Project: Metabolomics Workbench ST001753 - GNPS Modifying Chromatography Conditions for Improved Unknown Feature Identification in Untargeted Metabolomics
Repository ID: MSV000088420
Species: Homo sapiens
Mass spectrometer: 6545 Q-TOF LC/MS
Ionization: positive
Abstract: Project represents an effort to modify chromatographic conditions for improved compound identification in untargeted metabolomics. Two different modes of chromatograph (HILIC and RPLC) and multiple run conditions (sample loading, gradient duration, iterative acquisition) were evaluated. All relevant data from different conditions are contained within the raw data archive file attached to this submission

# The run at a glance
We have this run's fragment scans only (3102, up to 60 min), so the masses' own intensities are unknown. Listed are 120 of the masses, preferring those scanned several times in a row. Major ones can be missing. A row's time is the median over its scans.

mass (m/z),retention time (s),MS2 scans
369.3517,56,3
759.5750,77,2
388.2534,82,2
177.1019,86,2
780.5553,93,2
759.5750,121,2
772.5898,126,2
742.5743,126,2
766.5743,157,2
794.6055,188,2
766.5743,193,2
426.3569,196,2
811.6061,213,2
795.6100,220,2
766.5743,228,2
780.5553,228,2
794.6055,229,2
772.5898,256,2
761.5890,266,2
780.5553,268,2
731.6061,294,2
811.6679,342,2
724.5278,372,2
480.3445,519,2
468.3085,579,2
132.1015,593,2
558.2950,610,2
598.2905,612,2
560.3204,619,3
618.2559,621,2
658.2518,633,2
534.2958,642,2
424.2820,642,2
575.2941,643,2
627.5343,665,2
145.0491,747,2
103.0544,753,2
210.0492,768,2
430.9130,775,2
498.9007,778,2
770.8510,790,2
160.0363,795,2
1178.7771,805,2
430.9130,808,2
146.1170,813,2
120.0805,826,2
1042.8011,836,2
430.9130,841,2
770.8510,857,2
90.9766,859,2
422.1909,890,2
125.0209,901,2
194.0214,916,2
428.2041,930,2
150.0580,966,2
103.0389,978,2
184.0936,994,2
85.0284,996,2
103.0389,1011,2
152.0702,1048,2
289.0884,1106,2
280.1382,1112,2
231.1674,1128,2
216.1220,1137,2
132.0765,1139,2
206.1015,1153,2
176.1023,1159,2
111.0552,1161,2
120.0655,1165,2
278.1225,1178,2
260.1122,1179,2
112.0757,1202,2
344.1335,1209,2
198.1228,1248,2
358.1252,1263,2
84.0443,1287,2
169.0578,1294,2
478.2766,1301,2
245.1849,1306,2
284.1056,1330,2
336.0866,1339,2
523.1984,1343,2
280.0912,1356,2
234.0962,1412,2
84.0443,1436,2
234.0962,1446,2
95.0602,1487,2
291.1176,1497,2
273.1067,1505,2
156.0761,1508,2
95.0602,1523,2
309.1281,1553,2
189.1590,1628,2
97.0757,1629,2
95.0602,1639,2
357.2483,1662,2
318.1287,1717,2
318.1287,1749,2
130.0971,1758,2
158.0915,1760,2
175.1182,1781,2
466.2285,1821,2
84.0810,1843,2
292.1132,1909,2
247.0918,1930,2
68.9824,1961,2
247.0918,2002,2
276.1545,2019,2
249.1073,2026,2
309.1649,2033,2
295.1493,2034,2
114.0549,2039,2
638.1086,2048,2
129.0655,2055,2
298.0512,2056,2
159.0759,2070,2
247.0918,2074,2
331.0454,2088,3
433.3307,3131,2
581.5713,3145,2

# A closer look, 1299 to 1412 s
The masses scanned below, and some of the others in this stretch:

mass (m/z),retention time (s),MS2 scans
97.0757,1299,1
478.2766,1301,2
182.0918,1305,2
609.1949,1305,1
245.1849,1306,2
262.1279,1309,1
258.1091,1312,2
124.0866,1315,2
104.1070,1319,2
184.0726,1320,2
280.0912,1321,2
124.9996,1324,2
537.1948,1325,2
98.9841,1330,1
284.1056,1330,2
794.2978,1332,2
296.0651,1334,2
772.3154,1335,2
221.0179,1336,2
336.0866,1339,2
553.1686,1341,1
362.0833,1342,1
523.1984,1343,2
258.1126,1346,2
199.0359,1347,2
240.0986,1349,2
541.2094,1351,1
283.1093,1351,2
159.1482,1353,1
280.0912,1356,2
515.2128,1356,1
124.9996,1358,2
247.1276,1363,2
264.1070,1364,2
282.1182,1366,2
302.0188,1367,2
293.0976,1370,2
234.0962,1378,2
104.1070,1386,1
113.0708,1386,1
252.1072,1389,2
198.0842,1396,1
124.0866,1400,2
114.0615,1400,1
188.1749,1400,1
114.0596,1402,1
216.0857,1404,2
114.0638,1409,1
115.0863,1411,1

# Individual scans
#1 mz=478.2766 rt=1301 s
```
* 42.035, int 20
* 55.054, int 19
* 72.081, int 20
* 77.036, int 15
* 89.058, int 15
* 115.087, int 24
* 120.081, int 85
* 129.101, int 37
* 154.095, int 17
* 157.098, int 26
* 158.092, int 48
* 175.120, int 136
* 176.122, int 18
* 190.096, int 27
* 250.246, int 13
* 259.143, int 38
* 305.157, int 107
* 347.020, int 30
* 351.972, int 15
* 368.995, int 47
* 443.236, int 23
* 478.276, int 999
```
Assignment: C22H36N7O5+; most likely C22H35N7O5 as [M+H]+. No structure assigned. Confidence 0.91. Likely class: Polypeptides.
Peak assignments: 42.035 = C2H4N+; 55.054 = C4H7+; 72.081 = C4H10N+; 115.087 = C5H11N2O+; 120.081 = C8H10N+; 157.098 = C7H13N2O2+; 158.092 = C6H12N3O2+; 175.120 = C6H15N4O2+; 259.143 = C15H19N2O2+; 305.157 = C10H21N6O5+ (C12H15N lost); 443.236 = C22H31N6O4+ (H2O + NH3 lost); 478.276 = C22H36N7O5+ precursor
Ranked candidates for C22H35N7O5 [M+H]+: CC(C)C(NC(=O)CN)C(=O)NC(Cc1ccccc1)C(=O)NC(CCCN=C(N)N)C(=O)O 18%; not listed 82%

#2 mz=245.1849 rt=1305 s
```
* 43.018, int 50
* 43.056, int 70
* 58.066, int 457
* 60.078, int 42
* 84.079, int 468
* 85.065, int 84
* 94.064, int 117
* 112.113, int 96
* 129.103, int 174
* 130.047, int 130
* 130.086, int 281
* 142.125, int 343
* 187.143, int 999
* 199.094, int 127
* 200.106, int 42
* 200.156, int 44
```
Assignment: C12H25N2O3+; most likely C12H24N2O3 as [M+H]+. No structure assigned. Confidence 0.95. Likely class: Carboxylic acids and derivatives.
Peak assignments: 43.018 = C2H3O+; 58.066 = C3H8N+ (C9H17NO3 lost); 84.079 = C5H10N+ (C7H15NO3 lost); 85.065 = C5H9O+ (C7H16N2O2 lost); 94.064 = C6H8N+; 112.113 = C7H14N+ (C5H11NO3 lost); 129.103 = C6H13N2O+ (C6H12O2 lost); 130.086 = C6H12NO2+ (C6H13NO lost); 187.143 = C9H19N2O2+ (C3H6O lost)
Ranked candidates for C12H24N2O3 [M+H]+: CC(=O)CC(C)(C)NCCCCC(N)C(=O)O (in silico) 13%; not listed 87%

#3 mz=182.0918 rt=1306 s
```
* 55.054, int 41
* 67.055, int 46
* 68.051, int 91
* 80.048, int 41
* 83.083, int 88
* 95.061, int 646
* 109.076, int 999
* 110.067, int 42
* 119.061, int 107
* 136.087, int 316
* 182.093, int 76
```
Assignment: C8H12N3O2+; most likely C8H11N3O2 as [M+H]+. No structure assigned. Confidence 0.97.
Peak assignments: 55.054 = C4H7+ (C4H5N3O2 lost); 67.055 = C5H7+ (C3H5N3O2 lost); 68.051 = C4H6N+ (C4H6N2O2 lost); 95.061 = C5H7N2+ (C3H5NO2 lost); 109.076 = C6H9N2+ (C2H3NO2 lost); 119.061 = C7H7N2+ (CH5NO2 lost); 136.087 = C7H10N3+ (CH2O2 lost); 182.093 = C8H12N3O2+ precursor
Ranked candidates for C8H11N3O2 [M+H]+: CC1NC(C(=O)O)Cc2[nH]cnc21 36%; CC1(C(=O)O)Cc2nc[nH]c2CN1 10%; CC1(C(=O)O)NCCc2[nH]cnc21 4%; Cn1cnc2c1CC(C(=O)O)NC2 3%; not listed 47%

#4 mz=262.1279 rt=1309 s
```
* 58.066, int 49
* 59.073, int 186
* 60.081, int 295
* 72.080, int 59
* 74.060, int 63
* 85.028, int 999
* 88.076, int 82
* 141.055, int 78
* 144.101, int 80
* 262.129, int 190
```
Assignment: [M+H]+ of CAR 4:1;O2, C11H19NO6 (rule-based lipid annotation).
Peak assignments: 58.066 = C3H8N+; 60.081 = C3H10N+; 72.080 = C4H10N+ (C7H10O6 lost); 74.060 = C3H8NO+ (C8H12O5 lost); 85.028 = C4H5O2+ (C7H15NO4 lost); 88.076 = C4H10NO+ (C7H10O5 lost); 141.055 = C7H9O3+ (C4H11NO3 lost); 144.101 = C7H14NO2+ (C4H6O4 lost); 262.129 = C11H20NO6+ precursor

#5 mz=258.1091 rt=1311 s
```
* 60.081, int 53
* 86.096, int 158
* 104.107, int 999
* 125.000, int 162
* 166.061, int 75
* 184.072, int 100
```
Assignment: Neutral formula C8H20NO6P ([M+H]+); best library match Glycero-3-phosphocholine, SMILES C[N+](C)(C)CCOP(=O)([O-])OCC(O)CO.
Peak assignments: 60.081 = C3H10N+ (C5H11O6P lost); 86.096 = C5H12N+ (C3H9O6P lost); 104.107 = C5H14NO+ (C3H7O5P lost); 125.000 = C2H6O4P+ (C6H15NO2 lost); 166.061 = C5H13NO3P+ (C3H8O3 lost); 184.072 = C5H15NO4P+ (C3H6O2 lost)

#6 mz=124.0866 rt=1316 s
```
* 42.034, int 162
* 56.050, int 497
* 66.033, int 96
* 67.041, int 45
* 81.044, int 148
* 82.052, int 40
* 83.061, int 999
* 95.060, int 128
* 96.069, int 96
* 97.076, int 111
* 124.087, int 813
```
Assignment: Composition C6H10N3+; not identified further. May be an in-source fragment. Confidence 1.00.
Peak assignments: 42.034 = C2H4N+ (C4H6N2 lost); 56.050 = C3H6N+ (C3H4N2 lost); 66.033 = C4H4N+ (C2H6N2 lost); 81.044 = C4H5N2+ (C2H5N lost); 83.061 = C4H7N2+ (C2H3N lost); 95.060 = C5H7N2+ (CH3N lost); 97.076 = C5H9N2+ (HCN lost); 124.087 = C6H10N3+ precursor

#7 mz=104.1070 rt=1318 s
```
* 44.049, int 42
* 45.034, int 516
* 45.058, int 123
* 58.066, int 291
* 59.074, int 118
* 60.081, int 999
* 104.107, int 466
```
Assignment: Putatively Choline (C5H14NO, [M]+): C[N+](C)(C)CCO.
Peak assignments: 44.049 = C2H6N+ (C3H8O lost); 45.034 = C2H5O+ (C3H9N lost); 58.066 = C3H8N+ dimethyliminium; 60.081 = C3H10N+ protonated trimethylamine; 104.107 = C5H14NO+ precursor

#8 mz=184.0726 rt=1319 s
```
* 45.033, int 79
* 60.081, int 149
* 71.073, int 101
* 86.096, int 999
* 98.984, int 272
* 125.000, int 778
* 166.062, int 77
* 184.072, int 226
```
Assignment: Composition C5H15NO4P+; not identified further. Confidence 1.00.
Peak assignments: 45.033 = C2H5O+ (C3H10NO3P lost); 60.081 = C3H10N+ (C2H5O4P lost); 86.096 = C5H12N+ (H3PO4 lost); 98.984 = H4O4P+ (C5H11N lost); 125.000 = C2H6O4P+ (C3H9N lost); 166.062 = C5H13NO3P+ (H2O lost); 184.072 = C5H15NO4P+ precursor

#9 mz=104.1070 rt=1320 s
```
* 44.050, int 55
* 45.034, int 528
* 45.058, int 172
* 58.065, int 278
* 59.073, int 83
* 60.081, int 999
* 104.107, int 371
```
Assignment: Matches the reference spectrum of Choline. Formula C5H14NO, ion [M]+, structure C[N+](C)(C)CCO. Stereochemistry is not determined.
Peak assignments: 44.050 = C2H6N+ (C3H8O lost); 45.034 = C2H5O+ (C3H9N lost); 58.065 = C3H8N+ dimethyliminium; 60.081 = C3H10N+ protonated trimethylamine; 104.107 = C5H14NO+ precursor

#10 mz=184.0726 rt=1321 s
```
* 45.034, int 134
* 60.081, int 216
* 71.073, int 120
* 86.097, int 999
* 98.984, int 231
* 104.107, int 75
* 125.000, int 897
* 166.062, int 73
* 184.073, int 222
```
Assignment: Composition C5H15NO4P+; not identified further. Confidence 1.00.
Peak assignments: 45.034 = C2H5O+ (C3H10NO3P lost); 60.081 = C3H10N+ (C2H5O4P lost); 86.097 = C5H12N+ (H3PO4 lost); 98.984 = H4O4P+ (C5H11N lost); 104.107 = C5H14NO+ (HPO3 lost); 125.000 = C2H6O4P+ (C3H9N lost); 166.062 = C5H13NO3P+ (H2O lost); 184.073 = C5H15NO4P+ precursor

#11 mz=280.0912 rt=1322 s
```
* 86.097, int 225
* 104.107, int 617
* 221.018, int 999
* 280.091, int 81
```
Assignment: Level 2: Glycero-3-phosphocholine | C8H20NO6P | [M+Na]+ | C[N+](C)(C)CCOP(=O)([O-])OCC(O)CO.
Peak assignments: 86.097 = C5H12N+ (C3H8NaO6P lost); 104.107 = C5H14NO+ choline; 221.018 = C5H11NaO6P+ (C3H9N lost); 280.091 = C8H20NNaO6P+ precursor

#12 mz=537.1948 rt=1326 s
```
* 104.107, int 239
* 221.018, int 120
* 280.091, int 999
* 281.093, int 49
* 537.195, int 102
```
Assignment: Appears at about the same time as scan 11, and together they fit one molecule, C8H20NO6P, as [M+Na]+ there and [2M+Na]+ here. The ion is then C16H40N2NaO12P2+.
Peak assignments: 104.107 = C5H14NO+; 280.091 = C8H20NNaO6P+; 537.195 = C16H40N2NaO12P2+ precursor

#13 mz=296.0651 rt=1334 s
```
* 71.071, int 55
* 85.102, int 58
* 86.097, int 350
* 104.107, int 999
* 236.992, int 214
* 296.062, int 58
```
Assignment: Glycero-3-phosphocholine, C[N+](C)(C)CCOP(=O)([O-])OCC(O)CO; C8H20NO6P, [M+K]+. No standard was run. Confidence 0.95. Likely class: Glycerophospholipids.
Peak assignments: 85.102 = C6H13+; 86.097 = C5H12N+; 104.107 = C5H14NO+ choline; 236.992 = C5H11KO6P+ (C3H9N lost)
Ranked candidates for C8H20NO6P [M+K]+: Glycero-3-phosphocholine, C[N+](C)(C)CCOP(=O)([O-])OCC(O)CO 95%; not listed 5%

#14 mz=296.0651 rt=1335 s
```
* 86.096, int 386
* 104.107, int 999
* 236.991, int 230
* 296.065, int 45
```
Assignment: Glycero-3-phosphocholine, C[N+](C)(C)CCOP(=O)([O-])OCC(O)CO; C8H20NO6P, [M+K]+. No standard was run. Confidence 0.95. Likely class: Glycerophospholipids.
Peak assignments: 86.096 = C5H12N+; 104.107 = C5H14NO+ choline; 236.991 = C5H11KO6P+ (C3H9N lost); 296.065 = C8H20KNO6P+ precursor
Ranked candidates for C8H20NO6P [M+K]+: Glycero-3-phosphocholine, C[N+](C)(C)CCOP(=O)([O-])OCC(O)CO 95%; not listed 5%

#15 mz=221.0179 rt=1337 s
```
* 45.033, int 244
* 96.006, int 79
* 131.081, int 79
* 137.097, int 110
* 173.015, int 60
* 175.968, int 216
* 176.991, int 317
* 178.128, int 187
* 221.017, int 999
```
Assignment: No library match. No formula scored well. Mass differences fit CH4S to 173.015.

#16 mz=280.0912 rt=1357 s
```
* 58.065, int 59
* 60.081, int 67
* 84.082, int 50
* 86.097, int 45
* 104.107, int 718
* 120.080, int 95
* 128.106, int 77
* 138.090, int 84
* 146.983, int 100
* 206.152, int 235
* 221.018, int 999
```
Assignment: C8H20NO6P, [M+Na]+: Glycero-3-phosphocholine or an isomer (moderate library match). C[N+](C)(C)CCOP(=O)([O-])OCC(O)CO.
Peak assignments: 58.065 = C3H8N+; 60.081 = C3H10N+; 86.097 = C5H12N+ (C3H8NaO6P lost); 104.107 = C5H14NO+ (C3H6NaO5P lost); 221.018 = C5H11NaO6P+ (C3H9N lost)

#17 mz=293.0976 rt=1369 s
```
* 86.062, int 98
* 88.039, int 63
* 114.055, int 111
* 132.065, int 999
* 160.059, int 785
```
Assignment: EDTA, C10H16N2O8, [M+H]+, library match (level 2). SMILES O=C(O)CN(CCN(CC(=O)O)CC(=O)O)CC(=O)O Stereochemistry is not determined.
Peak assignments: 86.062 = C4H8NO+; 88.039 = C3H6NO2+; 114.055 = C5H8NO2+ (C5H9NO6 lost); 132.065 = C5H10NO3+ (C5H7NO5 lost); 160.059 = C6H10NO4+ (C4H7NO4 lost)

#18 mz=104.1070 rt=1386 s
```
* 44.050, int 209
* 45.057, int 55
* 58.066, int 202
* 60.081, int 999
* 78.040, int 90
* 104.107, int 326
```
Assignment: Composition C5H14NO+; not identified further. Confidence 1.00.
Peak assignments: 44.050 = C2H6N+ (C3H8O lost); 58.066 = C3H8N+ (C2H6O lost); 60.081 = C3H10N+ (C2H4O lost); 104.107 = C5H14NO+ precursor

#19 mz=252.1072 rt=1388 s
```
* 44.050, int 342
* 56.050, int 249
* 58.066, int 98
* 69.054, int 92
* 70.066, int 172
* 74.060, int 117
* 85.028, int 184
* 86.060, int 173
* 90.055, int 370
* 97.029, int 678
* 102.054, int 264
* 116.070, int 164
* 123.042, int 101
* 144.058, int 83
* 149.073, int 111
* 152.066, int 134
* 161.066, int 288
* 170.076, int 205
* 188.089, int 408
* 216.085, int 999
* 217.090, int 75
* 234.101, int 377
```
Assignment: C9H18NO7+; most likely C9H17NO7 as [M+H]+. No structure assigned. Confidence 0.94.
Peak assignments: 44.050 = C2H6N+; 56.050 = C3H6N+ (C6H12O7 lost); 58.066 = C3H8N+ (C6H10O7 lost); 70.066 = C4H8N+ (C5H10O7 lost); 74.060 = C3H8NO+ (C6H10O6 lost); 85.028 = C4H5O2+ (C5H13NO5 lost); 86.060 = C4H8NO+ (C5H10O6 lost); 90.055 = C3H8NO2+ (C6H10O5 lost); 97.029 = C5H5O2+; 102.054 = C4H8NO2+ (C5H10O5 lost); 116.070 = C5H10NO2+ (C4H8O5 lost); 216.085 = C9H14NO5+ (2 H2O lost)
Ranked candidates for C9H17NO7 [M+H]+: N-(1-Deoxy-1-fructosyl)alanine, CC(NCC1(O)OC(CO)C(O)C1O)C(=O)O 8%; N-(1-deoxy-fructopyranos-1-yl)-alanine betaine, CC(NCC1(O)OCC(O)C(O)C1O)C(=O)O 8%; CC(NCC(=O)C(O)C(O)C(O)CO)C(=O)O 6%; CC(NC(C=O)C(O)C(O)C(O)CO)C(=O)O 4%; CC(NC1(CO)OCC(O)C(O)C1O)C(=O)O 4%; not listed 70%

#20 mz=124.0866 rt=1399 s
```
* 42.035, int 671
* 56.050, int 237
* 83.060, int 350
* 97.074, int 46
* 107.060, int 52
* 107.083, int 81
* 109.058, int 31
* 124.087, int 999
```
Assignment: Composition C6H10N3+; not identified further. Confidence 1.00.
Peak assignments: 42.035 = C2H4N+ (C4H6N2 lost); 56.050 = C3H6N+ (C3H4N2 lost); 83.060 = C4H7N2+ (C2H3N lost); 107.060 = C6H7N2+ (NH3 lost); 124.087 = C6H10N3+ precursor

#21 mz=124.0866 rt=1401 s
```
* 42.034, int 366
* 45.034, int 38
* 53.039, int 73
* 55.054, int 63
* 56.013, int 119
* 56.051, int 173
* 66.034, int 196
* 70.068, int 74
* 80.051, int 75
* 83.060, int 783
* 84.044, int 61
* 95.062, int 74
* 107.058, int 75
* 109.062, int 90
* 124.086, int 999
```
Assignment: Composition C6H10N3+; not identified further. Confidence 0.99.
Peak assignments: 42.034 = C2H4N+ (C4H6N2 lost); 53.039 = C4H5+ (C2H5N3 lost); 55.054 = C4H7+ (C2H3N3 lost); 56.051 = C3H6N+ (C3H4N2 lost); 66.034 = C4H4N+ (C2H6N2 lost); 80.051 = C5H6N+ (CH4N2 lost); 83.060 = C4H7N2+ (C2H3N lost); 95.062 = C5H7N2+ (CH3N lost); 124.086 = C6H10N3+ precursor

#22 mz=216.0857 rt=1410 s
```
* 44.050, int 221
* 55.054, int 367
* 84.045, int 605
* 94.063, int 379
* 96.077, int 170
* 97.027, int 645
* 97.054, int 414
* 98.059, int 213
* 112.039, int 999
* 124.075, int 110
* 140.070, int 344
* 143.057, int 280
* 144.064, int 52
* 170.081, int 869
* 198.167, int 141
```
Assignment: Tentative composition C9H14NO5+. Confidence 0.74.
Peak assignments: 44.050 = C2H6N+ (C7H8O5 lost); 55.054 = C4H7+ (C5H7NO5 lost); 84.045 = C4H6NO+ (C5H8O4 lost); 97.027 = C5H5O2+ (C4H9NO3 lost); 98.059 = C5H8NO+ (C4H6O4 lost); 112.039 = C5H6NO2+ (C4H8O3 lost); 124.075 = C7H10NO+ (C2H4O4 lost); 140.070 = C7H10NO2+ (C2H4O3 lost); 144.064 = C6H10NO3+ (C3H4O2 lost); 170.081 = C8H12NO3+ (CH2O2 lost)

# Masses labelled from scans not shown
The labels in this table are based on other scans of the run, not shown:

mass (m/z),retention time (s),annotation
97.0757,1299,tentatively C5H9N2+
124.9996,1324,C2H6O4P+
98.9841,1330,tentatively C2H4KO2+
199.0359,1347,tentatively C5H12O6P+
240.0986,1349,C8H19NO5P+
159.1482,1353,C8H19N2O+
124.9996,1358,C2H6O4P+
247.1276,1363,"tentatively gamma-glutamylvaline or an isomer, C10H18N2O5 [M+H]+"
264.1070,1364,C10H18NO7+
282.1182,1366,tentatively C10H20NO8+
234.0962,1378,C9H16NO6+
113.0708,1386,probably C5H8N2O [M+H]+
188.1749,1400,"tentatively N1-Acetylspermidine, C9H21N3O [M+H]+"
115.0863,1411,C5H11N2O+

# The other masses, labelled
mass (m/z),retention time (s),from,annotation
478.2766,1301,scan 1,probably C22H35N7O5 [M+H]+
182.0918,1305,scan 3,probably C8H11N3O2 [M+H]+
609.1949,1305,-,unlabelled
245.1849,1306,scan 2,probably C12H24N2O3 [M+H]+
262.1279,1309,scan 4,"CAR 4:1;O2, C11H19NO6 [M+H]+"
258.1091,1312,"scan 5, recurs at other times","putatively Glycero-3-phosphocholine, C8H20NO6P [M+H]+ (perhaps background, or a peak's tail)"
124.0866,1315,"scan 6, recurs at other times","C6H10N3+ (perhaps background, or a peak's tail)"
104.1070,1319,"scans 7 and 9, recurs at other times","putatively Choline, C5H14NO [M]+ (perhaps background, or a peak's tail)"
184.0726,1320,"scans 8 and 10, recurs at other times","C5H15NO4P+ (perhaps background, or a peak's tail)"
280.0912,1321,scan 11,"putatively Glycero-3-phosphocholine, C8H20NO6P [M+Na]+"
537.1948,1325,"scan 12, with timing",probably [2M+Na]+ of the molecule that gives 280.0912 (putatively Glycero-3-phosphocholine)
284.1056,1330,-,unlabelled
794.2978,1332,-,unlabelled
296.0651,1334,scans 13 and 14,"Glycero-3-phosphocholine, C8H20NO6P [M+K]+"
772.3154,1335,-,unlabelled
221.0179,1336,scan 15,unlabelled
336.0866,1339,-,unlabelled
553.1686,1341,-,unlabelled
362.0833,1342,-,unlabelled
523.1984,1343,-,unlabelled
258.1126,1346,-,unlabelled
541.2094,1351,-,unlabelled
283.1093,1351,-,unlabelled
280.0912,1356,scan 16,"tentatively Glycero-3-phosphocholine or an isomer, C8H20NO6P [M+Na]+"
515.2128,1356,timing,probably [2M+H]+ of the molecule that gives 280.0912 (tentatively Glycero-3-phosphocholine or an isomer)
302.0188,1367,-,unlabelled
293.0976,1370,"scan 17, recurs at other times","putatively EDTA, C10H16N2O8 [M+H]+, usually a lab contaminant (perhaps background, or a peak's tail)"
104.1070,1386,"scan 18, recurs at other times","C5H14NO+ (perhaps background, or a peak's tail)"
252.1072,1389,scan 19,probably C9H17NO7 [M+H]+
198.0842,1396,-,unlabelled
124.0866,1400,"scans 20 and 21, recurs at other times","C6H10N3+ (perhaps background, or a peak's tail)"
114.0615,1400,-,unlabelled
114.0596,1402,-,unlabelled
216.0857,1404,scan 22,tentatively C9H14NO5+
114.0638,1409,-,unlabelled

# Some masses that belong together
- At 1321 s, 2 masses probably come from one molecule, putatively Glycero-3-phosphocholine (C8H20NO6P): 280.0912 [M+Na]+ and 537.1948 [2M+Na]+.
- At 1356 s, 2 masses probably come from one molecule, tentatively Glycero-3-phosphocholine or an isomer (C8H20NO6P): 280.0912 [M+Na]+ and 515.2128 [2M+H]+.